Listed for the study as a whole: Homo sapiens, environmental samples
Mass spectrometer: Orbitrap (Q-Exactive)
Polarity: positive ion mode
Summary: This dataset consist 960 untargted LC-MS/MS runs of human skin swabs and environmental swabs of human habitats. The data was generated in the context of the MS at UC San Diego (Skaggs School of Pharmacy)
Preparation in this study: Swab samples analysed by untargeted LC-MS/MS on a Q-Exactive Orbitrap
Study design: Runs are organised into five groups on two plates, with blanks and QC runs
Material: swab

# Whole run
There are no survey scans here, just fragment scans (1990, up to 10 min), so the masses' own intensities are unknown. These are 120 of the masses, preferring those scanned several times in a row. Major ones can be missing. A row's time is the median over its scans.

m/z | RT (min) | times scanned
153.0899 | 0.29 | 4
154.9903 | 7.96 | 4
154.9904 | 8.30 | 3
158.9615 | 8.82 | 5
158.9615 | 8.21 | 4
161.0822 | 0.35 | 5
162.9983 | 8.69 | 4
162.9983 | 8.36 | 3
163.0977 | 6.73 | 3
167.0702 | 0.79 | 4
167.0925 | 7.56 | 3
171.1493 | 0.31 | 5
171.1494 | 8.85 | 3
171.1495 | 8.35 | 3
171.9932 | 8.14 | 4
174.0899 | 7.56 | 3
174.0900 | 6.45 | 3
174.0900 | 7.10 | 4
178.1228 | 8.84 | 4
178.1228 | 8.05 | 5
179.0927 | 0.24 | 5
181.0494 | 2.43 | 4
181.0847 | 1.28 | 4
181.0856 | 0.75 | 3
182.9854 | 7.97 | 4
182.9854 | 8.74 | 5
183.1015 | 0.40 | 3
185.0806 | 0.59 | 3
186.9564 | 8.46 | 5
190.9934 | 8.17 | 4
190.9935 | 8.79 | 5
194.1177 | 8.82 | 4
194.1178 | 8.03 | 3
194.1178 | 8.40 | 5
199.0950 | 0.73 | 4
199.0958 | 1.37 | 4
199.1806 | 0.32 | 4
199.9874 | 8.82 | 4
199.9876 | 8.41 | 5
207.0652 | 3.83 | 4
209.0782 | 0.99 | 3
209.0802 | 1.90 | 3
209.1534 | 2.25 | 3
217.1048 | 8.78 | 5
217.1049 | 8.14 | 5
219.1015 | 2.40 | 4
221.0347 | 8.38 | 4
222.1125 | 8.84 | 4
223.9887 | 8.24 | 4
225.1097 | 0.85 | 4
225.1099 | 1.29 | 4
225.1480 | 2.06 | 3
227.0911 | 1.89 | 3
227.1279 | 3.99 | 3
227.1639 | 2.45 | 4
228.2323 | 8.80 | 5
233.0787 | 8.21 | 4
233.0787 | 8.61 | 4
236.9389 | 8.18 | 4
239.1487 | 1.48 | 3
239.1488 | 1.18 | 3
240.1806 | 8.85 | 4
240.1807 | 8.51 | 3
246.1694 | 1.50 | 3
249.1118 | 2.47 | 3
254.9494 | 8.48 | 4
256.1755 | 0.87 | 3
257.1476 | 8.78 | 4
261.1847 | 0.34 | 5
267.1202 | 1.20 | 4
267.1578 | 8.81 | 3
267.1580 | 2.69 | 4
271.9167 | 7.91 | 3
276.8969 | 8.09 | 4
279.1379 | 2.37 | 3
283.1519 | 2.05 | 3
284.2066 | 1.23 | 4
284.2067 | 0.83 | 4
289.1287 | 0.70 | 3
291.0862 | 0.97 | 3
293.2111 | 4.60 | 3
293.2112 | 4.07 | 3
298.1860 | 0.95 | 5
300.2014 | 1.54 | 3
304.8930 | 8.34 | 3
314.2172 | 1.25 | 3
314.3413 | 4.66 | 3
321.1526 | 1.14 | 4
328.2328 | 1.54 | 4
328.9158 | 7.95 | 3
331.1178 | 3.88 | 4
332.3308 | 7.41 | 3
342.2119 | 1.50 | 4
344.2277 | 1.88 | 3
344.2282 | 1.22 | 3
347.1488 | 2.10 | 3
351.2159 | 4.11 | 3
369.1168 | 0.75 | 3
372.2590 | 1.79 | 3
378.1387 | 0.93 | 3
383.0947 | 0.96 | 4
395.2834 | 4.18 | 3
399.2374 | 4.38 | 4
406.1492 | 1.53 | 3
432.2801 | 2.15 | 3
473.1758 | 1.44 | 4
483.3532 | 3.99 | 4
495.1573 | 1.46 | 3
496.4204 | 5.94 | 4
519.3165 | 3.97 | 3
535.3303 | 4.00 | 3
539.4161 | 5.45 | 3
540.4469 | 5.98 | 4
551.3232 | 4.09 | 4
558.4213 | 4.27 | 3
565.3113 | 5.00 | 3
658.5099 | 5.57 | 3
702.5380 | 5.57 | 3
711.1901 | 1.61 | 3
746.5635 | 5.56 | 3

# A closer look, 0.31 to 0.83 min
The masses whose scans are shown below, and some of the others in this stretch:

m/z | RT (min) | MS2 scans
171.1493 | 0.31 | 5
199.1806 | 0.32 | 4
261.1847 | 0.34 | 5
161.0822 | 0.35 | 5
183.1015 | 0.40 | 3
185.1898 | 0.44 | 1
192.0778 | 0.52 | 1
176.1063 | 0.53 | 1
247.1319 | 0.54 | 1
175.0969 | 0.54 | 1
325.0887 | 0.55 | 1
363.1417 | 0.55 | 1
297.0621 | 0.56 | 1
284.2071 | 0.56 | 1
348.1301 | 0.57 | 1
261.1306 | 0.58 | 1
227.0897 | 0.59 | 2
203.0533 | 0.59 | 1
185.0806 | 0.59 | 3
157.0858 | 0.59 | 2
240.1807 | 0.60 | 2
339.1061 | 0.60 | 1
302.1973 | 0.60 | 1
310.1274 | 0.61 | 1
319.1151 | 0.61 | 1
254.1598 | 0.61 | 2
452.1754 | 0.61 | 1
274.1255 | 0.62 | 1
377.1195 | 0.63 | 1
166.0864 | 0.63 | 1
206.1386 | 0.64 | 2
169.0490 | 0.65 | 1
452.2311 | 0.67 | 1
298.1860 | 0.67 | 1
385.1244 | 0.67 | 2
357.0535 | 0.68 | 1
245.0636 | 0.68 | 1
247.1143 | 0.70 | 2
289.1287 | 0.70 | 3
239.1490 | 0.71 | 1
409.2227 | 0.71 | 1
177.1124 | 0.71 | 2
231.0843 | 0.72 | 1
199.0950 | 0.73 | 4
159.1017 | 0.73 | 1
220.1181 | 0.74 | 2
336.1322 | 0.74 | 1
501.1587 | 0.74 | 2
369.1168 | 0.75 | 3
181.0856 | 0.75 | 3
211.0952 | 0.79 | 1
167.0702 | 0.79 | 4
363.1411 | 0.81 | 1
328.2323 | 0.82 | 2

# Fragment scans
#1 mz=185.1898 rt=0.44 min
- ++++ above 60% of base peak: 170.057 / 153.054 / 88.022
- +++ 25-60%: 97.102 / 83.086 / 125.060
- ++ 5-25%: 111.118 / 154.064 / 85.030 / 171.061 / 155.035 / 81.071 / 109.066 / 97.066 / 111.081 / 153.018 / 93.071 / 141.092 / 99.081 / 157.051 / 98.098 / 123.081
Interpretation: C12H25O+; most likely C12H24O as [M+H]+. No structure assigned. Much of the strong signal is not assigned to this ion.

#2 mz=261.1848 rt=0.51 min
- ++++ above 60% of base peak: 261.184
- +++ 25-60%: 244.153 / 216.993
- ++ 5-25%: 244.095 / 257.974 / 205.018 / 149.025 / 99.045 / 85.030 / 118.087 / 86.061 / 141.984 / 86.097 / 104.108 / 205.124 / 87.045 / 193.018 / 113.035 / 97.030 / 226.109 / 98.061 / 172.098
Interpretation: Unassigned.

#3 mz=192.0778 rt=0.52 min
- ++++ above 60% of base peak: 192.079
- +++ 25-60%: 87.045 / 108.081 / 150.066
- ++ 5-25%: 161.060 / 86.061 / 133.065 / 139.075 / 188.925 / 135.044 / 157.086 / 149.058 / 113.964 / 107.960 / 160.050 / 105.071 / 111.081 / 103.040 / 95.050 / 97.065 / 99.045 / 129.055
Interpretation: By mass alone: 129.055 C6H9O3+, 111.081 C7H11O+, 108.081 C7H10N+, 97.065 C6H9O+, 95.050 C6H7O+, 87.045 C4H7O2+, 86.061 C4H8NO+.

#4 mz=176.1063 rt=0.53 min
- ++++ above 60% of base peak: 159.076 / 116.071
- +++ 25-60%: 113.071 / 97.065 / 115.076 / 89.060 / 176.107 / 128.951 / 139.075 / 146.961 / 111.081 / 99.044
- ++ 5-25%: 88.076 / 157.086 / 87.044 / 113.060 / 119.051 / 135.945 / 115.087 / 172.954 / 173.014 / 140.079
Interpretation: Best ion formula, uncertain: C11H14NO+. A better scan would help confirm this. Much of the strong signal is not assigned to this ion.

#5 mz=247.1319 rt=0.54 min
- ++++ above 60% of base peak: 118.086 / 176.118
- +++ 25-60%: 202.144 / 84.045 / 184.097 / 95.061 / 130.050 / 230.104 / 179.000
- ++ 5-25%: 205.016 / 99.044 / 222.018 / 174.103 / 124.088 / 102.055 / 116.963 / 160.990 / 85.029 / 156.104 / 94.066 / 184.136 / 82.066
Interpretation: By mass alone: 99.044 C5H7O2+, 95.061 C5H7N2+, 85.029 C4H5O2+, 84.045 C4H6NO+. Possible markers: 84.045 (glutamate or glutamine fragment).

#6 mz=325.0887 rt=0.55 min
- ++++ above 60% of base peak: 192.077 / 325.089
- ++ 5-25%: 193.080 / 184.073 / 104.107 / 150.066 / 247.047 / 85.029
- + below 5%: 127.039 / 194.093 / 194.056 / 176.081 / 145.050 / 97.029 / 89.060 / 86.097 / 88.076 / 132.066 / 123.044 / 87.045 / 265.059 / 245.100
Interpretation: Best ion formula, uncertain: C13H18NaO8+. Confidence 0.85.
Peak assignments:
85.029: C4H5O2+
127.039: C6H7O3+
325.089: C13H18NaO8+ precursor

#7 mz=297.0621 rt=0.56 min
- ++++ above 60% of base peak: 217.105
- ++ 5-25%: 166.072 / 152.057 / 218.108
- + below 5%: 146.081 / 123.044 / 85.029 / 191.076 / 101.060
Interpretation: Precursor loses SO3 to 217.105. By mass alone: 166.072 C6H8N5O+.

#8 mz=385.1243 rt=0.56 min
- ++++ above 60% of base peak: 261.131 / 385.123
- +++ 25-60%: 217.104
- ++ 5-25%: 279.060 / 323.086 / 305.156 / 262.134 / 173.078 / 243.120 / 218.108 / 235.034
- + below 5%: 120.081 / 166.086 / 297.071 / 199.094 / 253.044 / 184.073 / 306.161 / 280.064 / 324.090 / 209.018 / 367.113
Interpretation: [M+Na]+ of C12H27O10P; best candidate, uncertain: hexaethylene glycol monophosphate, O=P(O)(O)OCCOCCOCCOCCOCCOCCO. Confidence 0.64.
Peak assignments:
173.078: C6H14NaO4+
217.104: C8H18NaO5+
235.034: C6H13NaO6P+
243.120: C10H20NaO5+
261.131: C10H22NaO6+
279.060: C8H17NaO7P+
305.156: C12H26NaO7+
323.086: C10H21NaO8P+
385.123: C12H27NaO10P+ precursor
Possible structures for C12H27O10P [M+Na]+ (probability):
hexaethylene glycol monophosphate, O=P(O)(O)OCCOCCOCCOCCOCCOCCO: 64%
none of these: 36%

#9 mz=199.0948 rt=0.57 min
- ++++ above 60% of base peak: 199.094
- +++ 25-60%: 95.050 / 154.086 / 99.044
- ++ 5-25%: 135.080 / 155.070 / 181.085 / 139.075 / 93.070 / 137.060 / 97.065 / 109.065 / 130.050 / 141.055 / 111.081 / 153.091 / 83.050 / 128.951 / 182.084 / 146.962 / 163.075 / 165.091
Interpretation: Precursor loses H2O to 181.085. By mass alone: 141.055 C7H9O3+, 135.080 C9H11O+, 130.050 C5H8NO3+, 111.081 C7H11O+, 109.065 C7H9O+.

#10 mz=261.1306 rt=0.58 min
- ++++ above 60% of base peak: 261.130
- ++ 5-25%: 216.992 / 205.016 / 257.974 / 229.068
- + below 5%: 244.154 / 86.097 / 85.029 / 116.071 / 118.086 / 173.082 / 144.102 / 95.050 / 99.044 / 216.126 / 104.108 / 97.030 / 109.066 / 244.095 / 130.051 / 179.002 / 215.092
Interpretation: By mass alone: 118.086 C5H12NO2+, 116.071 C5H10NO2+, 95.050 C6H7O+, 86.097 C5H12N+. Possible markers: 86.097 (leucine or isoleucine immonium).

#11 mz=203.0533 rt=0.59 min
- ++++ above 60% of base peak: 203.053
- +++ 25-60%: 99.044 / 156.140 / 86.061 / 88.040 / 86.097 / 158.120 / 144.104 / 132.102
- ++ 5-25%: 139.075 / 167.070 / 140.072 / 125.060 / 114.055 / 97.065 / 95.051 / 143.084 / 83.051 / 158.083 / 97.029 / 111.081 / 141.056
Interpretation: Best ion formula, uncertain: C7H8N4NaO2+. This ion alone may not settle the call. Much of the strong signal is not assigned to this ion.

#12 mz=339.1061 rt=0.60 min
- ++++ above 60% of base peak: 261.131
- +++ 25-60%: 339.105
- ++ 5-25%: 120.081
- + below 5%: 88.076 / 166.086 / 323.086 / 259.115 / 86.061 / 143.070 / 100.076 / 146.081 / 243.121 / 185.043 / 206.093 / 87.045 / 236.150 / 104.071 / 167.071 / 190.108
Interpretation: Best ion formula, uncertain: C14H20NaO8+. A better scan would help confirm this. Much of the strong signal is not assigned to this ion.

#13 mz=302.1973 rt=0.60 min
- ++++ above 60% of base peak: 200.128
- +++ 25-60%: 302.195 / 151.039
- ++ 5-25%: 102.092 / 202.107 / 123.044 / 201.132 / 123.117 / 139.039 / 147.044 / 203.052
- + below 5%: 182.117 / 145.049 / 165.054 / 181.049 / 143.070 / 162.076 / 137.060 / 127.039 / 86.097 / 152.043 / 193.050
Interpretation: [M+H]+ of C15H27NO5; best candidate, uncertain: CC1(C)CC(OC(=O)CCC(=O)O)CC(C)(C)N1CCO. A better scan would help confirm this. Confidence 0.55.
Peak assignments:
102.092: C5H12NO+
123.044: C7H7O2+
123.117: C9H15+
139.039: C7H7O3+
145.049: C6H9O4+
147.044: C9H7O2+
151.039: C8H7O3+
165.054: C9H9O3+
182.117: C10H16NO2+
200.128: C10H18NO3+
202.107: C9H16NO4+
302.195: C15H28NO5+ precursor
Possible structures for C15H27NO5 [M+H]+ (probability):
CC1(C)CC(OC(=O)CCC(=O)O)CC(C)(C)N1CCO: 55%
none of these: 45%

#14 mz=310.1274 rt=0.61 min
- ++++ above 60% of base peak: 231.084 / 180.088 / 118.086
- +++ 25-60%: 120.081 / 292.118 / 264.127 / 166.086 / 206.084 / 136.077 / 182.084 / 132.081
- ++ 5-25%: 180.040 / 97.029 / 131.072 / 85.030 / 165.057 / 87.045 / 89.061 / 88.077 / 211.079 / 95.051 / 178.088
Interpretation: Ion formula C15H20NO6+; adduct and structure open. A better scan would help confirm this.

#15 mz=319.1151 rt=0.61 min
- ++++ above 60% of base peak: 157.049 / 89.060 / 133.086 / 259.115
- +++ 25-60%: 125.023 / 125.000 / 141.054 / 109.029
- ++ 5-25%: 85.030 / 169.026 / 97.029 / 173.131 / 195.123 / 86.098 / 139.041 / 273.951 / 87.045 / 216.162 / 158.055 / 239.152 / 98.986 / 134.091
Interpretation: C10H24O9P+; most likely C10H23O9P as [M+H]+. No structure assigned. Confidence 0.79.
Peak assignments:
89.060: C4H9O2+
97.029: C5H5O2+
109.029: C6H5O2+
125.000: C2H6O4P+
125.023: C6H5O3+
141.054: C7H9O3+
157.049: C7H9O4+
169.026: C4H10O5P+
195.123: C8H19O5+
Possible structures for C10H23O9P [M+H]+ (probability):
O=P(O)(O)OCCOCCOCCOCCOCCO (in silico): 21%
none of these: 79%

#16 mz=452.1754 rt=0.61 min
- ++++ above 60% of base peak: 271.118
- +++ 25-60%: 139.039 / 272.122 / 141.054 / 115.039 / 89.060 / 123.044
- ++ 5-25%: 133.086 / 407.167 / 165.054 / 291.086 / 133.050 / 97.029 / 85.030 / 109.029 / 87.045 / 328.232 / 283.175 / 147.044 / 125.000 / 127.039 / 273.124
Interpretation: Tentatively COc1cc(OC2OC(COC3OCC(O)(CO)C3O)C(O)C(O)C2O)ccc1O or a related isomer (C18H26O12, [M+NH4]+). Confidence 0.51.
Peak assignments:
87.045: C4H7O2+
89.060: C4H9O2+
97.029: C5H5O2+
109.029: C6H5O2+
115.039: C5H7O3+
123.044: C7H7O2+
127.039: C6H7O3+
133.050: C5H9O4+
139.039: C7H7O3+
141.054: C7H9O3+
147.044: C9H7O2+
165.054: C9H9O3+
271.118: C13H19O6+
283.175: C12H27O7+
291.086: C15H15O6+

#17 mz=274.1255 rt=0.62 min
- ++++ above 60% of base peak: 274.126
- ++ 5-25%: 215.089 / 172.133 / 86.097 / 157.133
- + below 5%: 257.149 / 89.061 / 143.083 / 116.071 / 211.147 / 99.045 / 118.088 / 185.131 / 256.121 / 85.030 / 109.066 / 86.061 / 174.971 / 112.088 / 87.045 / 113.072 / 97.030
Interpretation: By mass alone: 116.071 C5H10NO2+, 86.097 C5H12N+. Possible markers: 86.097 (leucine or isoleucine immonium).

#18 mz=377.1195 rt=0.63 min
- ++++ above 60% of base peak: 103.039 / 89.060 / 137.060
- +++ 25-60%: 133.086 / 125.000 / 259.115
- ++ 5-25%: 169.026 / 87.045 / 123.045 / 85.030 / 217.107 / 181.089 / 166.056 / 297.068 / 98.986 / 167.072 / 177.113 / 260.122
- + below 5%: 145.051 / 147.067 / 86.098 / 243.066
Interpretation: By mass alone: 103.039 C4H7O3+, 89.060 C4H9O2+, 87.045 C4H7O2+. Possible markers: 89.060 (polyethylene glycol unit).

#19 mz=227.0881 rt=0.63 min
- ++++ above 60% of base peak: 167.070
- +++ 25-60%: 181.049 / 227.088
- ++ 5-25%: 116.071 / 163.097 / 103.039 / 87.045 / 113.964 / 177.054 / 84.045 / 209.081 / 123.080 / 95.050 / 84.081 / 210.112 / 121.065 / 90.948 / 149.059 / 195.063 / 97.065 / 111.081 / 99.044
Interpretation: Best ion formula, uncertain: C9H16NaO5+. This ion alone may not settle the call. Confidence 0.83.
Peak assignments:
87.045: C4H7O2+
95.050: C6H7O+
97.065: C6H9O+
99.044: C5H7O2+
103.039: C4H7O3+
111.081: C7H11O+
121.065: C8H9O+
123.080: C8H11O+
149.059: C9H9O2+
163.097: C7H15O4+
167.070: C9H11O3+
195.063: C8H12NaO4+
227.088: C9H16NaO5+ precursor

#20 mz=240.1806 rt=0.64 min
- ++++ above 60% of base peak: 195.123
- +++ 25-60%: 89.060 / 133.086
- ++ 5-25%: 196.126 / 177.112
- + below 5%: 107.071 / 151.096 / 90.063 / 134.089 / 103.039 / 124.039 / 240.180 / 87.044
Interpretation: [M+NH4]+ of C10H22O5, probably 3,6,9,12-Tetraoxatetradecan-1-ol, CCOCCOCCOCCOCCO. Confidence 0.73.
Peak assignments:
89.060: C4H9O2+
107.071: C4H11O3+
151.096: C6H15O4+
195.123: C8H19O5+
240.180: C10H26NO5+ precursor
Possible structures for C10H22O5 [M+NH4]+ (probability):
3,6,9,12-Tetraoxatetradecan-1-ol, CCOCCOCCOCCOCCO: 73%
none of these: 27%

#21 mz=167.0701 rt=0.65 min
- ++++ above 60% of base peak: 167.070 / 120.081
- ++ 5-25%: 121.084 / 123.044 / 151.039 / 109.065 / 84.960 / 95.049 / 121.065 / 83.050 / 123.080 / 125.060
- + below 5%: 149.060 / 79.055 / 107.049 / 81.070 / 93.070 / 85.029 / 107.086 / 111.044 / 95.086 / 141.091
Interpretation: By mass alone: 125.060 C7H9O2+, 123.080 C8H11O+, 123.044 C7H7O2+, 121.065 C8H9O+, 111.044 C6H7O2+, 109.065 C7H9O+, 107.086 C8H11+, 107.049 C7H7O+, 95.086 C7H11+, 95.049 C6H7O+, 93.070 C7H9+, 85.029 C4H5O2+, 83.050 C5H7O+, 81.070 C6H9+, 79.055 C6H7+.

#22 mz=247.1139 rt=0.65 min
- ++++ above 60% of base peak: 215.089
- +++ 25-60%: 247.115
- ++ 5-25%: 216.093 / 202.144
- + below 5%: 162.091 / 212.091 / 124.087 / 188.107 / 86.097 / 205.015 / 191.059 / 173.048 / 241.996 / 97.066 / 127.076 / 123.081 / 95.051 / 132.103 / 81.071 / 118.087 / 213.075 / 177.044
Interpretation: Best ion formula, uncertain: C9H20NaO6+. A better scan would help confirm this. Confidence 0.62.
Peak assignments:
215.089: C8H16NaO5+
247.115: C9H20NaO6+ precursor

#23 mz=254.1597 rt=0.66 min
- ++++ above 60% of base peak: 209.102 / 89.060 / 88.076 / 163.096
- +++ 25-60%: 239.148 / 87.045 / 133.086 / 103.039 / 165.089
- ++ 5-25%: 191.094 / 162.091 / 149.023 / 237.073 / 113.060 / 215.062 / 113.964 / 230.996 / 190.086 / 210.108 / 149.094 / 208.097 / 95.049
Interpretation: Ion formula C10H24NO6+; adduct and structure open. Confidence 0.94.
Peak assignments:
87.045: C4H7O2+
89.060: C4H9O2+
95.049: C6H7O+
103.039: C4H7O3+
113.060: C6H9O2+
163.096: C7H15O4+
209.102: C8H17O6+

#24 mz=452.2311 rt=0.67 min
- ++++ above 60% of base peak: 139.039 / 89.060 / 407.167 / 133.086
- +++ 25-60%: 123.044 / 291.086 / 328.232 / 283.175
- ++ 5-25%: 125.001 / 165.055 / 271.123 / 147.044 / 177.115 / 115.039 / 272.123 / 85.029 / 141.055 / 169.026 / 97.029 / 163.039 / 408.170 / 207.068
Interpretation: By mass alone: 141.055 C7H9O3+, 139.039 C7H7O3+, 123.044 C7H7O2+, 115.039 C5H7O3+, 97.029 C5H5O2+, 89.060 C4H9O2+, 85.029 C4H5O2+. Possible markers: 89.060 (polyethylene glycol unit).

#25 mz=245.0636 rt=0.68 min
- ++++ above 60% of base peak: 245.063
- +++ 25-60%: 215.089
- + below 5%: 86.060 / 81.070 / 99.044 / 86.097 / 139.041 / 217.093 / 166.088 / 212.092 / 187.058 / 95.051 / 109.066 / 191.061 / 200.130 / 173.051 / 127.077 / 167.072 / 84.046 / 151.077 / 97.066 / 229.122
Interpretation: By mass alone: 86.060 C4H8NO+, 81.070 C6H9+.

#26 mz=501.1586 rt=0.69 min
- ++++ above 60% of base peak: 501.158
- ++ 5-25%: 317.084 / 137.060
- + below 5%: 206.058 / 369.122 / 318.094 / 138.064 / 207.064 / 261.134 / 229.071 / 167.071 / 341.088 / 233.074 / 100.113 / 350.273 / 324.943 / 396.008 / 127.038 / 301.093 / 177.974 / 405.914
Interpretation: Tentatively COc1cc(OC)c(OC2OC(COC3OCC(O)(CO)C3O)C(O)C(O)C2O)c(OC)c1 or a related isomer (C20H30O13, [M+Na]+). Confidence 0.50. Likely class: Organooxygen compounds.
Peak assignments:
137.060: C8H9O2+
206.058: C11H10O4+•
207.064: C11H11O4+
229.071: C10H13O6+
261.134: C12H21O6+
317.084: C11H18NaO9+
318.094: C13H18O9+•
341.088: C15H17O9+
501.158: C20H30NaO13+ precursor

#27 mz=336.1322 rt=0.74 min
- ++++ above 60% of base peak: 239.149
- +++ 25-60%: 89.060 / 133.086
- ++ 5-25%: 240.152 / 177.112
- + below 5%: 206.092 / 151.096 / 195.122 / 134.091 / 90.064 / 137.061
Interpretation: [M+NH4]+ of C10H22O9S; best candidate, uncertain: O=S(=O)(O)OCCOCCOCCOCCOCCO. Confidence 0.69.
Peak assignments:
89.060: C4H9O2+
239.149: C10H23O6+
Possible structures for C10H22O9S [M+NH4]+ (probability):
O=S(=O)(O)OCCOCCOCCOCCOCCO: 69%
none of these: 31%

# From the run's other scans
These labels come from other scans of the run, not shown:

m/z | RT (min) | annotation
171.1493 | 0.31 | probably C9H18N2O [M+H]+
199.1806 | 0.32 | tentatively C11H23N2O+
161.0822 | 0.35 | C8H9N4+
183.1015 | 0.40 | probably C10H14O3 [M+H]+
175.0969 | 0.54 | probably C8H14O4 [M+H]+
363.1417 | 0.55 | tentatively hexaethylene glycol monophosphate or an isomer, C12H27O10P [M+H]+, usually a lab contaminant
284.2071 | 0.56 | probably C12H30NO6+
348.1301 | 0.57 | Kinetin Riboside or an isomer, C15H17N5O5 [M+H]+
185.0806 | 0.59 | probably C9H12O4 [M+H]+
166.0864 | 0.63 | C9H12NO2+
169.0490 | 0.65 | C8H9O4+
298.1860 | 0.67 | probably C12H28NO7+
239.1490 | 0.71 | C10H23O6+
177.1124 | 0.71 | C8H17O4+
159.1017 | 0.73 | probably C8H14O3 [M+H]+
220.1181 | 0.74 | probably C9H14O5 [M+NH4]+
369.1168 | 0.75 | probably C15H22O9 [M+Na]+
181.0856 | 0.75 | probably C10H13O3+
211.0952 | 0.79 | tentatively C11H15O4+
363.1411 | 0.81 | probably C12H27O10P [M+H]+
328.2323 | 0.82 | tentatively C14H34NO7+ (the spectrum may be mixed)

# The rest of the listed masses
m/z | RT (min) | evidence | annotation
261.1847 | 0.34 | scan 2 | unassigned
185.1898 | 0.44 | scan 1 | probably C12H24O [M+H]+ (the spectrum may be mixed)
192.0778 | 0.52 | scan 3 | unassigned
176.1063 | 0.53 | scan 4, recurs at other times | tentatively C11H14NO+ (the spectrum may be mixed) (perhaps background, or a peak's tail)
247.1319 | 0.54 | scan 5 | unassigned
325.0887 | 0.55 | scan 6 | tentatively C13H18NaO8+
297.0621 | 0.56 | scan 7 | unassigned
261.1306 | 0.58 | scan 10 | unassigned
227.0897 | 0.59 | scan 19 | tentatively C9H16NaO5+
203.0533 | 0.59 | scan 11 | tentatively C7H8N4NaO2+ (the spectrum may be mixed)
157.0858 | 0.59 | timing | probably [M+H-H2O]+ of the molecule that gives 175.0969 (C8H14O4)
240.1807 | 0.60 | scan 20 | likely 3,6,9,12-Tetraoxatetradecan-1-ol, C10H22O5 [M+NH4]+, usually a lab contaminant
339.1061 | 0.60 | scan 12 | tentatively C14H20NaO8+ (the spectrum may be mixed)
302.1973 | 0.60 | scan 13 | tentatively CC1(C)CC(OC(=O)CCC(=O)O)CC(C)(C)N1CCO, C15H27NO5 [M+H]+, usually a lab contaminant
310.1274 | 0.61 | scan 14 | probably C15H20NO6+
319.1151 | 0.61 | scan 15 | probably C10H23O9P [M+H]+
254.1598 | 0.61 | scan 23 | C10H24NO6+
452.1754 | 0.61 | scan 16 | tentatively COc1cc(OC2OC(COC3OCC(O)(CO)C3O)C(O)C(O)C2O)ccc1O or an isomer, C18H26O12 [M+NH4]+
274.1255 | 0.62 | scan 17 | unassigned
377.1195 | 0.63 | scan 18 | unassigned
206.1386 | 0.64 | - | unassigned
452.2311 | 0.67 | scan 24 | unassigned
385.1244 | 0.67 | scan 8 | tentatively hexaethylene glycol monophosphate, C12H27O10P [M+Na]+, usually a lab contaminant
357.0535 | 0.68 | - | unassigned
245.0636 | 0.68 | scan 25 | unassigned
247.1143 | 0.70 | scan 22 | tentatively C9H20NaO6+
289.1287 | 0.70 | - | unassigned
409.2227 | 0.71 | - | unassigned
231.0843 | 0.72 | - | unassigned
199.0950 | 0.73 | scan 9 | unassigned
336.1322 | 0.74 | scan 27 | tentatively O=S(=O)(O)OCCOCCOCCOCCOCCO, C10H22O9S [M+NH4]+, usually a lab contaminant
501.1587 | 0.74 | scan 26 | tentatively COc1cc(OC)c(OC2OC(COC3OCC(O)(CO)C3O)C(O)C(O)C2O)c(OC)c1 or an isomer, C20H30O13 [M+Na]+
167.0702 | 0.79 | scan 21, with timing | probably [M+H-2H2O]+ of the molecule that gives 220.1181 (C9H14O5)

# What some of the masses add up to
- At 0.54 min, 2 masses probably come from one molecule, C8H14O4: 175.0969 [M+H]+ and 157.0858 [M+H-H2O]+.
- At 0.74 min, 2 masses probably come from one molecule, C9H14O5: 220.1181 [M+NH4]+ and 167.0702 [M+H-2H2O]+.